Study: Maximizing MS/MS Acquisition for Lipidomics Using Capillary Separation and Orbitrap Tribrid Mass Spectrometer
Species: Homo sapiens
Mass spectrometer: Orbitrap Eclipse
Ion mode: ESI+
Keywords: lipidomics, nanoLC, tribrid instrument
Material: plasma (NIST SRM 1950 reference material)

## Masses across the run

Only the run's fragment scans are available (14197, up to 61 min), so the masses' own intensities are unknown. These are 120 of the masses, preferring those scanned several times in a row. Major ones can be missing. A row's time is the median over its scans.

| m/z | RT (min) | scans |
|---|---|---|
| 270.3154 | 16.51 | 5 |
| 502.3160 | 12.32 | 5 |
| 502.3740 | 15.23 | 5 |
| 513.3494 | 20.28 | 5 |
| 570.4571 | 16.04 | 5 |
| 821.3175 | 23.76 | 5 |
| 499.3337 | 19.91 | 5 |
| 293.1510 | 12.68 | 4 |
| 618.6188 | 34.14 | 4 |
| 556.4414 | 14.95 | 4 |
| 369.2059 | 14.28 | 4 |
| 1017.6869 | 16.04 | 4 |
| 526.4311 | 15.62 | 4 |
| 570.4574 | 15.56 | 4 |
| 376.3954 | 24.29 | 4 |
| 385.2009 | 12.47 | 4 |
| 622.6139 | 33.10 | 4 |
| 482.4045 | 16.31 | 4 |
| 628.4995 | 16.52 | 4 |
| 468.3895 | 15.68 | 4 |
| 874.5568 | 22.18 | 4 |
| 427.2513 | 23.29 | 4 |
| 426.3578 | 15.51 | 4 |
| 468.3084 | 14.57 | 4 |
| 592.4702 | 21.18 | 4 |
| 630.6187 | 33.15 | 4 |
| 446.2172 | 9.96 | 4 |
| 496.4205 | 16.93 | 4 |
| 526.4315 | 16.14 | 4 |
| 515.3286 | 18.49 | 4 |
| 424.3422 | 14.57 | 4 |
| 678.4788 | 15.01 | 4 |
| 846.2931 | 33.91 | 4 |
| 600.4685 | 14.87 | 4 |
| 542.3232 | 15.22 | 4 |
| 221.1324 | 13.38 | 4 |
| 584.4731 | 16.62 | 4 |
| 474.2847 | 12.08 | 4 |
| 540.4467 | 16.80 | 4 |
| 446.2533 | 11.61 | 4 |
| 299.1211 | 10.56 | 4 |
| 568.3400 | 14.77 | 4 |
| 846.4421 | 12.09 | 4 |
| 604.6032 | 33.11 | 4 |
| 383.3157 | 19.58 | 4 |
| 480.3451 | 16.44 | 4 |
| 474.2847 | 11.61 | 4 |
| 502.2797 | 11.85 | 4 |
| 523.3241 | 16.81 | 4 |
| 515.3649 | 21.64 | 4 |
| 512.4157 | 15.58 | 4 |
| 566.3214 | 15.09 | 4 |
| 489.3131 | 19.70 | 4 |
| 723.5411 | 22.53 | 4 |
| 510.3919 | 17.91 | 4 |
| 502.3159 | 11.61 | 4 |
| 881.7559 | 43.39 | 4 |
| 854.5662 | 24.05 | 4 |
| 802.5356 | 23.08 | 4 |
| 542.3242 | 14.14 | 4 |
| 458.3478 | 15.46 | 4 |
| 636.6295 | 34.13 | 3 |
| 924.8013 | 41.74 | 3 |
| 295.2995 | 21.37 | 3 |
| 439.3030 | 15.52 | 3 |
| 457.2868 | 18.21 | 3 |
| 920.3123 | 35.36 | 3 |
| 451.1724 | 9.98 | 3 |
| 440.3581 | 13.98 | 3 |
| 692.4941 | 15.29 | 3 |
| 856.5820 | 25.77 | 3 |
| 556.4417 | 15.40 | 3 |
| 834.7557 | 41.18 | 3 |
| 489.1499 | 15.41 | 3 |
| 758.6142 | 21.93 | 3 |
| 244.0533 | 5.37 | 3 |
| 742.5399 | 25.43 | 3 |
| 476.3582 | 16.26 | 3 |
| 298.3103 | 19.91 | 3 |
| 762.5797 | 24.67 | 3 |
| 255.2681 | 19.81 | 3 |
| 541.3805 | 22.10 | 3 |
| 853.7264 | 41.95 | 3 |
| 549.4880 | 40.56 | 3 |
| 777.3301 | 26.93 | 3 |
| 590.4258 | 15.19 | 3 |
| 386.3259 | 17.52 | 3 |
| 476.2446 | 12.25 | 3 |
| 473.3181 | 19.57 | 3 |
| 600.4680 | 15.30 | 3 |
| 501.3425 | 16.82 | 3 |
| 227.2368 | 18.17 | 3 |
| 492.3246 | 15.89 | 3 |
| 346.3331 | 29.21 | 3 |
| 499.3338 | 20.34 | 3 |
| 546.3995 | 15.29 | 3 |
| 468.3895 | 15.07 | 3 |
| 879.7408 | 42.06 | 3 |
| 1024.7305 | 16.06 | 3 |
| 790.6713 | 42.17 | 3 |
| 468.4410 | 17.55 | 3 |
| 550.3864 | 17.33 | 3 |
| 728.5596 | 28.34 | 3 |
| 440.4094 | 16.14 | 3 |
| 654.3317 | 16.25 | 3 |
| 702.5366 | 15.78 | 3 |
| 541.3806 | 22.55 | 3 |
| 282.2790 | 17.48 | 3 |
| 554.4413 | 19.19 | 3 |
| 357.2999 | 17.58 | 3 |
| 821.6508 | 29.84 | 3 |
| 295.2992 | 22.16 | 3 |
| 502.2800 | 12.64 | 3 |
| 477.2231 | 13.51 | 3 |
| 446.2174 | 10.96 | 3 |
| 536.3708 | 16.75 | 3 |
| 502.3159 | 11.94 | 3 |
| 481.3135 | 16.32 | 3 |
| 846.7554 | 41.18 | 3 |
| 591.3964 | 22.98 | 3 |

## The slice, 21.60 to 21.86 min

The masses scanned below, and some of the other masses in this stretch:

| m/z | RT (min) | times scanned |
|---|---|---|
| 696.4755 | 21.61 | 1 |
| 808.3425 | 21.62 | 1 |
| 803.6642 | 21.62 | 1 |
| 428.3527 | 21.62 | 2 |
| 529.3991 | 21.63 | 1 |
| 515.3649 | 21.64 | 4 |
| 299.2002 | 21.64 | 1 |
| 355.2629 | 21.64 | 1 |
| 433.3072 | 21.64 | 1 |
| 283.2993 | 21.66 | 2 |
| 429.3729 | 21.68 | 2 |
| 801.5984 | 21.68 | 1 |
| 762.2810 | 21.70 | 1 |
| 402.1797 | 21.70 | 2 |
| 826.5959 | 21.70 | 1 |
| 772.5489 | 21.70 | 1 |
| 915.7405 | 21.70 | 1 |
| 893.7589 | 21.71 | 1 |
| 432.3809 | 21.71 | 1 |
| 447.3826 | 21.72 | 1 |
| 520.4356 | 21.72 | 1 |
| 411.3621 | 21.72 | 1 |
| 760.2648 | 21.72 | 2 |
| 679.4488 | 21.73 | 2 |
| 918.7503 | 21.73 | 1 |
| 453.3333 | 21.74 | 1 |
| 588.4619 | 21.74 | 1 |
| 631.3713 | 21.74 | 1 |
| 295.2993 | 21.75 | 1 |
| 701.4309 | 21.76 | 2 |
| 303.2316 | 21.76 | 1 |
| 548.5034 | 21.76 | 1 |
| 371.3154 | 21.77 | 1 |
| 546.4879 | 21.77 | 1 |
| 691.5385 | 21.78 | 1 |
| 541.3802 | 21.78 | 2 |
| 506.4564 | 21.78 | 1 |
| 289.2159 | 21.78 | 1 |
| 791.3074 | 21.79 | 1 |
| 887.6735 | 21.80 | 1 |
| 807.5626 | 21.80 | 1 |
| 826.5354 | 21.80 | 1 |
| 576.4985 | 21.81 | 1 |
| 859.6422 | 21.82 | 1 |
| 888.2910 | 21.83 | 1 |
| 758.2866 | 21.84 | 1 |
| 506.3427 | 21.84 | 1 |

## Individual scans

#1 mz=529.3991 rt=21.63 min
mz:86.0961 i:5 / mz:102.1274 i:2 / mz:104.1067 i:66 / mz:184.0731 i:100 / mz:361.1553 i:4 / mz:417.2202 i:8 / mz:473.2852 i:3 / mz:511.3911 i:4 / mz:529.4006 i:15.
Small ions: 104.1067 C5H14NO+. Candidate ion formulas, none certain: C32H53N2O4+ 0.65. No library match.

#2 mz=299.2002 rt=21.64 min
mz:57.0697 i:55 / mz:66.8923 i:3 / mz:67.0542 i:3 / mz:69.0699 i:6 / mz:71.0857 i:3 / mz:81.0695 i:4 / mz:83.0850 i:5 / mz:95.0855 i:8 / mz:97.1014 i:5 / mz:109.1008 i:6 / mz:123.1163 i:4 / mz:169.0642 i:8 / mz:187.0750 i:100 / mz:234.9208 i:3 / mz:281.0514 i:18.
Peaks explained: 187.0750 C12H11O2+, 169.0642 C12H9O+, 95.0855 C7H11+, 57.0697 C4H9+. Ion formula C20H27O2+; adduct and structure open. (p = 0.94)

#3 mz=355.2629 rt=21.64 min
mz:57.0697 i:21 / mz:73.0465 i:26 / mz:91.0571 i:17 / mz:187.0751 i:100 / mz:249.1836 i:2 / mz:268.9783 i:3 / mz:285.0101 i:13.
Small ions: 57.0697 C4H9+. Candidate ion formulas, none certain: C24H35O2+ 0.46. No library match.

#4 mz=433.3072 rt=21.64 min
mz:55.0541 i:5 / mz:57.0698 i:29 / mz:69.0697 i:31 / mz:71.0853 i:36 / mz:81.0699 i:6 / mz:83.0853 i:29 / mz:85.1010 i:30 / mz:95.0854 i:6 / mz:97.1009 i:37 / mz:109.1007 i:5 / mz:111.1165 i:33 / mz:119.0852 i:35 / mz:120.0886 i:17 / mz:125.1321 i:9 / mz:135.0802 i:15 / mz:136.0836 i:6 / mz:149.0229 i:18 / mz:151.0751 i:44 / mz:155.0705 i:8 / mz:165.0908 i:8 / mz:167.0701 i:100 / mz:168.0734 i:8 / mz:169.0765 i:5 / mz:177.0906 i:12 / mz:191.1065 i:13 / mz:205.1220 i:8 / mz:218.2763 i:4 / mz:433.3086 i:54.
Best ion formula, uncertain: C28H42NaO2+. This ion alone may not settle the call. (p = 0.80)

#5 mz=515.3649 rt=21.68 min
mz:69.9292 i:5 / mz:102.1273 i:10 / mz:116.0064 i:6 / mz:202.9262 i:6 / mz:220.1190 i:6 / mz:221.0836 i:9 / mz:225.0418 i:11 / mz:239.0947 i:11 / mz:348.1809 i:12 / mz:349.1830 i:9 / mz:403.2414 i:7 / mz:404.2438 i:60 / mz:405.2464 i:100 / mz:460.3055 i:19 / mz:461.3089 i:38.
Ion formula C32H52O3P+; adduct and structure open. This scan alone may not settle the call. Some main peaks are unassigned, so the spectrum may be mixed.

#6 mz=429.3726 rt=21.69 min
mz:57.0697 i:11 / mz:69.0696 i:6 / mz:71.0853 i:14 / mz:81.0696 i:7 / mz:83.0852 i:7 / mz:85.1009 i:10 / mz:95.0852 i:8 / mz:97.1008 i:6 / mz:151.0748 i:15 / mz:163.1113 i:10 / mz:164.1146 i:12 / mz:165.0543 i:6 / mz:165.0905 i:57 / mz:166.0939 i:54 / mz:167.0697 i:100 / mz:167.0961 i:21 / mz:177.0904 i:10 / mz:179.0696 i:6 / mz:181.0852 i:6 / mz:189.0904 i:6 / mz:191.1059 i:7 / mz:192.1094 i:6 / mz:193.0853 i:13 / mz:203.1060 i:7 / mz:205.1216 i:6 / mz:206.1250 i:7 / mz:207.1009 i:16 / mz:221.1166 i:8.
Assigned product ions: 165.0905 C10H13O2+, 151.0748 C9H11O2+, 71.0853 C5H11+. Best ion formula, uncertain: C29H49O2+. Some main peaks are unassigned, so the spectrum may be mixed.

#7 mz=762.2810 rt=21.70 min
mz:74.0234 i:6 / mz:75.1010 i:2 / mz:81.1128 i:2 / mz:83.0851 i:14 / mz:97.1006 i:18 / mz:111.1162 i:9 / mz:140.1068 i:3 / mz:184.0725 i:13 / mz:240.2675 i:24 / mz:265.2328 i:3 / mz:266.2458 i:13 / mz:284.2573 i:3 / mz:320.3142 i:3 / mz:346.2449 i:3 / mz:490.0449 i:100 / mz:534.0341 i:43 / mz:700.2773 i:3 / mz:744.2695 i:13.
Precursor loses H2O to 744.2695. Small ions: 111.1162 C8H15+, 97.1006 C7H13+, 83.0851 C6H11+, 74.0234 C2H4NO2+. Formula: undetermined. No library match.

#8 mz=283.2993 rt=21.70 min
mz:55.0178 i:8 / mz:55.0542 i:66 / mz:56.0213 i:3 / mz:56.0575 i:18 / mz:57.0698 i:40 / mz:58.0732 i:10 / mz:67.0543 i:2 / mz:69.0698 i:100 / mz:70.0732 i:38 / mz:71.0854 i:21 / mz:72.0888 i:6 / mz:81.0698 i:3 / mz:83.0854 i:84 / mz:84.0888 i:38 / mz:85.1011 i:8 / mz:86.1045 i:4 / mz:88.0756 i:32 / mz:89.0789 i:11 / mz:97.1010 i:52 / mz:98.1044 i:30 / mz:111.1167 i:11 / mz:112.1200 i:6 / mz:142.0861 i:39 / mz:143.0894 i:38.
Assigned product ions: 97.1010 C7H13+, 83.0854 C6H11+, 69.0698 C5H9+, 55.0542 C4H7+. A weak lead: FOH 19:1, C19H38O, [M+H]+. (p = 0.51)

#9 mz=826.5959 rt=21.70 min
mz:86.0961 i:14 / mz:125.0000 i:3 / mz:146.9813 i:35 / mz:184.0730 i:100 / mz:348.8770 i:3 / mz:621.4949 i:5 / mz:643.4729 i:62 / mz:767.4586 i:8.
Likely the lipid PC 38:4;O (C46H84NO9P, [M+H]+). (p = 0.77)

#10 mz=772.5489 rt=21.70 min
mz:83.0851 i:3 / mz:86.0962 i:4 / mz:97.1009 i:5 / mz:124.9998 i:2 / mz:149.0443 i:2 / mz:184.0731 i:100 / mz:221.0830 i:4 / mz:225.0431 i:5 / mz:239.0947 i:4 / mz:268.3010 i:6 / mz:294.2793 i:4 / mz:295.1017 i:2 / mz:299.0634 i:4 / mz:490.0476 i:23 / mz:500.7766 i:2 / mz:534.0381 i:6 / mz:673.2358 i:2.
Peaks explained: 294.2793 C19H36NO+, 184.0731 C5H15NO4P+, 97.1009 C7H13+. A weak lead: PC 34:3;O, C42H78NO9P, [M+H]+. (p = 0.65)

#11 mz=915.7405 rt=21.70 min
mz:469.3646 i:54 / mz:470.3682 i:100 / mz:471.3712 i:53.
Ion formula C58H100NaO6+; adduct and structure open. This ion alone may not settle the call.

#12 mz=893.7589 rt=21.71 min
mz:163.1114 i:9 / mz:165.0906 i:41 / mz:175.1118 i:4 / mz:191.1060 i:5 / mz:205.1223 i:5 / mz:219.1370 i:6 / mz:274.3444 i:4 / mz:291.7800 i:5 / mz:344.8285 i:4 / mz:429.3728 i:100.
Peaks explained: 429.3728 C29H49O2+, 165.0906 C10H13O2+. Ion formula C58H101O6+; adduct and structure open. (p = 0.96) Likely class: Prenol lipids.

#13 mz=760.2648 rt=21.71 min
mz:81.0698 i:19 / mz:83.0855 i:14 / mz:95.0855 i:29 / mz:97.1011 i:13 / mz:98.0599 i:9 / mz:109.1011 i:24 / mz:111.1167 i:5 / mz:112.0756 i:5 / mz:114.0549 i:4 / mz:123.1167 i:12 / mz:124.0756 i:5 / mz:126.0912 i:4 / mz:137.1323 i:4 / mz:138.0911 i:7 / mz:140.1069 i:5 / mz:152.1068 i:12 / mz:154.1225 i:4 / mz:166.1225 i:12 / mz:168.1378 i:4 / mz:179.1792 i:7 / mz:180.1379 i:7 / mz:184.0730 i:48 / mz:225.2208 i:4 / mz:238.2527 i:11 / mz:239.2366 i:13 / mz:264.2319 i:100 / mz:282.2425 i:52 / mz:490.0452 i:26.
Small ions: 109.1011 C8H13+, 97.1011 C7H13+, 95.0855 C7H11+, 83.0855 C6H11+, 81.0698 C6H9+. Formula: undetermined. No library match.

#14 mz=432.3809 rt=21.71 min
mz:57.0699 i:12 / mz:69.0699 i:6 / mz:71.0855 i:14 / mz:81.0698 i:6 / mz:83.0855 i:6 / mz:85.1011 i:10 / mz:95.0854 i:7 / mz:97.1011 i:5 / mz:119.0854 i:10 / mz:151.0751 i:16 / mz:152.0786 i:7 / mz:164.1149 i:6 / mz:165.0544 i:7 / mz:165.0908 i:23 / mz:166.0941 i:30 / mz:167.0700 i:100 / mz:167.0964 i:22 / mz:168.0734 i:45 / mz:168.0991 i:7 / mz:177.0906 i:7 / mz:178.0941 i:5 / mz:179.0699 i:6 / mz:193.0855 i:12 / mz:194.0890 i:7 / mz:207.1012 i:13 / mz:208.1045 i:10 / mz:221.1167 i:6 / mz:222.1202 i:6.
Small ions: 167.0700 C9H11O3+, 165.0908 C10H13O2+, 151.0751 C9H11O2+, 71.0855 C5H11+, 57.0699 C4H9+. Formula: undetermined. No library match.

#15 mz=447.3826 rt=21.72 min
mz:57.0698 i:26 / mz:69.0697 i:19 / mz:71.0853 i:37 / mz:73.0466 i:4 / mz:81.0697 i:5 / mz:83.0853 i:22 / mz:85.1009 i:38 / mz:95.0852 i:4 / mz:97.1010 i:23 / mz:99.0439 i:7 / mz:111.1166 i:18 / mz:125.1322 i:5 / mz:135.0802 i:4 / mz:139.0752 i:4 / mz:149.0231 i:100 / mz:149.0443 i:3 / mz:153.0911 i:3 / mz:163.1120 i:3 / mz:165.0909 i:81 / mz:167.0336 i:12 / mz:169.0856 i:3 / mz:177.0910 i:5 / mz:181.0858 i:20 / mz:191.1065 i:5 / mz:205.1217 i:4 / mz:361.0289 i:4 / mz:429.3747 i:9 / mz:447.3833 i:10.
Assigned product ions: 165.0909 C10H13O2+, 85.1009 C6H13+. Likely formula C29H50O3 ([M+H]+, ion C29H51O3+). (p = 0.77). Likely class: Prenol lipids.
Ranked candidates for C29H50O3 [M+H]+:
  0.12 Tocopherylquinone, CC1=C(C)C(=O)C(CCC(C)(O)CCCC(C)CCCC(C)CCCC(C)C)=C(C)C1=O
  0.09 Cc1c(C)c2c(c(C)c1O)CCC(C)(CCCC(C)CCCC(C)CCCC(C)(C)O)O2
  0.07 Cc1c(C)c2c(c(C)c1O)CC(O)C(C)(CCCC(C)CCCC(C)CCCC(C)C)O2 (in silico)
  0.04 13-hydroxy-alpha-tocopherol, Cc1c(C)c2c(c(C)c1O)CCC(C)(CCCC(C)CCCC(C)CCCC(C)CO)O2
  0.04 Cc1c(C)c2c(c(C)c1O)CCC(C)(CCCC(C)CCCC(C)CCC(O)C(C)C)O2
  0.64 none of these

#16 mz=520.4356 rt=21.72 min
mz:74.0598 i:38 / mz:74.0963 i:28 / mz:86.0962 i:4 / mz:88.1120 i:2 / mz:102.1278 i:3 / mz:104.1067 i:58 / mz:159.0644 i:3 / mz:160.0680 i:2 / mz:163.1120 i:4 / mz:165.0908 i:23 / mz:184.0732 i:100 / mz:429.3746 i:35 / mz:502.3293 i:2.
Candidate ion formulas, none certain: C32H58NO4+ 0.89. If C32H58NO4+: assigned product ions: 165.0908 C10H13O2+, 163.1120 C11H15O+, 104.1067 C5H14NO+, 86.0962 C5H12N+, 74.0963 C4H12N+, 74.0598 C3H8NO+. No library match.

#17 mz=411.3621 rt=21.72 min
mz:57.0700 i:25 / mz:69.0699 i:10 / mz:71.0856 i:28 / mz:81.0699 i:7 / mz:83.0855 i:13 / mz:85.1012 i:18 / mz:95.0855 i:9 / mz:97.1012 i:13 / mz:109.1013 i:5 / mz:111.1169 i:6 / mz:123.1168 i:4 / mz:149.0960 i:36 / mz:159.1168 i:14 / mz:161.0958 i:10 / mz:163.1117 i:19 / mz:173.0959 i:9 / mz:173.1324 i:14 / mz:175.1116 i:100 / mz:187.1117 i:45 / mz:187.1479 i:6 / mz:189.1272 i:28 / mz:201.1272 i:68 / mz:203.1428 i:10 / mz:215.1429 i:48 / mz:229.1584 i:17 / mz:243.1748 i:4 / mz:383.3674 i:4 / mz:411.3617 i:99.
Assigned product ions: 201.1272 C14H17O+, 175.1116 C12H15O+. Best ion formula, uncertain: C29H47O+. (p = 0.89)

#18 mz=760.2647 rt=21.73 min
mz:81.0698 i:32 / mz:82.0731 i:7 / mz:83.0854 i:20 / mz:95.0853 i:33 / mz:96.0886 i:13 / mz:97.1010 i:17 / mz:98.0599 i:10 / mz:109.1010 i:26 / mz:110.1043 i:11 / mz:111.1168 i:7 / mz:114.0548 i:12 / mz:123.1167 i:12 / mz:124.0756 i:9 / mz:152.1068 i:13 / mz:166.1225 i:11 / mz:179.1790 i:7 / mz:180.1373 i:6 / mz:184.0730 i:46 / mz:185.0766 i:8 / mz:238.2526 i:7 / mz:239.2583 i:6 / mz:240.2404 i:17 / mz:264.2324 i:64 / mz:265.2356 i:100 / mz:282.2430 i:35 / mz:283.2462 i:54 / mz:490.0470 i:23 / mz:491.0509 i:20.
Small ions: 109.1010 C8H13+, 97.1010 C7H13+, 95.0853 C7H11+, 83.0854 C6H11+, 81.0698 C6H9+. Formula: undetermined. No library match.

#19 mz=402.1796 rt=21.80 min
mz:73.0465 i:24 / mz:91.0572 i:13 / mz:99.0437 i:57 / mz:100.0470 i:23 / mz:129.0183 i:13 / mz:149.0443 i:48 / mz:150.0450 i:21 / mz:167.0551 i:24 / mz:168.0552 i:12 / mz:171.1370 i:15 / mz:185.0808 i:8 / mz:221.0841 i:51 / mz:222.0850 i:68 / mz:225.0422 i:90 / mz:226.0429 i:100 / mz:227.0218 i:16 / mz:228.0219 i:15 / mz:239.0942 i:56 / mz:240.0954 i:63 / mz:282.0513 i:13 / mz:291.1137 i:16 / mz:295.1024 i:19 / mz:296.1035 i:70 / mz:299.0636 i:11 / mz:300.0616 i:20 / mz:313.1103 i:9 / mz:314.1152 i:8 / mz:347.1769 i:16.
Small ions: 168.0552 C10H6N3+, 149.0443 C5H9O5+, 129.0183 C5H5O4+, 99.0437 C5H7O2+. Formula: undetermined. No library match.

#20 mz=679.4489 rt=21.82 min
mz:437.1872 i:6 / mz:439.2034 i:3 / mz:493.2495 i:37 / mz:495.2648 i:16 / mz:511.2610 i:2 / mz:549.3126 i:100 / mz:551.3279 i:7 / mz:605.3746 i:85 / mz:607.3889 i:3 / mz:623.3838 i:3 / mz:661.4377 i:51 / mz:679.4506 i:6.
Precursor loses H2O to 661.4377. Likely formula C42H63O5P ([M+H]+, ion C42H64O5P+). This scan alone may not settle the call. (p = 0.72).
Ranked candidates for C42H63O5P [M+H]+:
  0.11 CC(C)(C)c1ccc(OP(=O)(Oc2ccc(C(C)(C)C)cc2C(C)(C)C)Oc2ccc(C(C)(C)CO)cc2C(C)(C)C)c(C(C)(C)C)c1 (in silico)
  0.89 none of these

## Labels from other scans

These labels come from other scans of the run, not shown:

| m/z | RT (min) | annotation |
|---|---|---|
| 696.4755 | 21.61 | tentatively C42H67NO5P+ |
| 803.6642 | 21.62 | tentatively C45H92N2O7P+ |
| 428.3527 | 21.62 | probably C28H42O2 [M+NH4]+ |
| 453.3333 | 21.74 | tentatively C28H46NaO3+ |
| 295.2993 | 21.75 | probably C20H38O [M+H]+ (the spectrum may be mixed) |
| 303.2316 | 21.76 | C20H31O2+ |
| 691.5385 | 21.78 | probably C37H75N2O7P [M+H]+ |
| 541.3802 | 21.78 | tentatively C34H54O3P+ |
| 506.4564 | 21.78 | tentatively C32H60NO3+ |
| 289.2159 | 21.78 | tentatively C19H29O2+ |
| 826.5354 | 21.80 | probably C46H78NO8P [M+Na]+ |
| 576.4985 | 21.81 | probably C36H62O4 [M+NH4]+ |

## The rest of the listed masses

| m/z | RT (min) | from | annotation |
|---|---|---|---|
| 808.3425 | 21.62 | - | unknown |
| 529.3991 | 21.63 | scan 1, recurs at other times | unknown (perhaps background, or a peak's tail) |
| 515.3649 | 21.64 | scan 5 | probably C32H52O3P+ (the spectrum may be mixed) |
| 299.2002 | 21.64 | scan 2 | C20H27O2+ |
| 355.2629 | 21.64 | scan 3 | unknown |
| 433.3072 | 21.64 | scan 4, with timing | probably [M+Na]+ of the molecule that gives 428.3527 (C28H42O2) |
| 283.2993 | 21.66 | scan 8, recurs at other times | tentatively FOH 19:1, C19H38O [M+H]+ (perhaps background, or a peak's tail) |
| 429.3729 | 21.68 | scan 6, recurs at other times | tentatively C29H49O2+ (the spectrum may be mixed) (perhaps background, or a peak's tail) |
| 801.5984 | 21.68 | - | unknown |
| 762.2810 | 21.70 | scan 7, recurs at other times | unknown (perhaps background, or a peak's tail) |
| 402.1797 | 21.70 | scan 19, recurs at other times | unknown (perhaps background, or a peak's tail) |
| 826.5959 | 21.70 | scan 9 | likely PC 38:4;O, C46H84NO9P [M+H]+ |
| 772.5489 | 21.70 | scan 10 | tentatively PC 34:3;O, C42H78NO9P [M+H]+ |
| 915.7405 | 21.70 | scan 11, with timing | probably [2M+Na]+ of the molecule that gives 447.3826 (C29H50O3) |
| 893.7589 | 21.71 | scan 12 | C58H101O6+ |
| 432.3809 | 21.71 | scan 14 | unknown |
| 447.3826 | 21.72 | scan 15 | probably C29H50O3 [M+H]+ |
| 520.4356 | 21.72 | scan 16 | unknown |
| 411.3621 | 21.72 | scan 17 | tentatively C29H47O+ |
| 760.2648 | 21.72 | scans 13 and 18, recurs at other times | unknown (perhaps background, or a peak's tail) |
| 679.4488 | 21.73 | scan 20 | probably C42H63O5P [M+H]+ |
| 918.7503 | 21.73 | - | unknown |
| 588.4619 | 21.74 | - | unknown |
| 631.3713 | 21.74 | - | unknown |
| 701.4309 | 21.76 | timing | probably [M+Na]+ of the molecule that gives 679.4488 (C42H63O5P) |
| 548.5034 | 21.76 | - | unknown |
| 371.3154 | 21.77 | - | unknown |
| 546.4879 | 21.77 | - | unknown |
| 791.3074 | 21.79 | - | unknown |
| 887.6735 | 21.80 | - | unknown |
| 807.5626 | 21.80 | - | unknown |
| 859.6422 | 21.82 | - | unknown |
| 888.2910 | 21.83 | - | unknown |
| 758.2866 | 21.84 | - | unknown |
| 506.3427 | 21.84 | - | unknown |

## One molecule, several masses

- At 21.62 min, 2 masses probably come from one molecule, C28H42O2: 428.3527 [M+NH4]+ and 433.3072 [M+Na]+.
- At 21.72 min, 2 masses probably come from one molecule, C29H50O3: 447.3826 [M+H]+ and 915.7405 [2M+Na]+.
- At 21.73 min, 2 masses probably come from one molecule, C42H63O5P: 679.4488 [M+H]+ and 701.4309 [M+Na]+.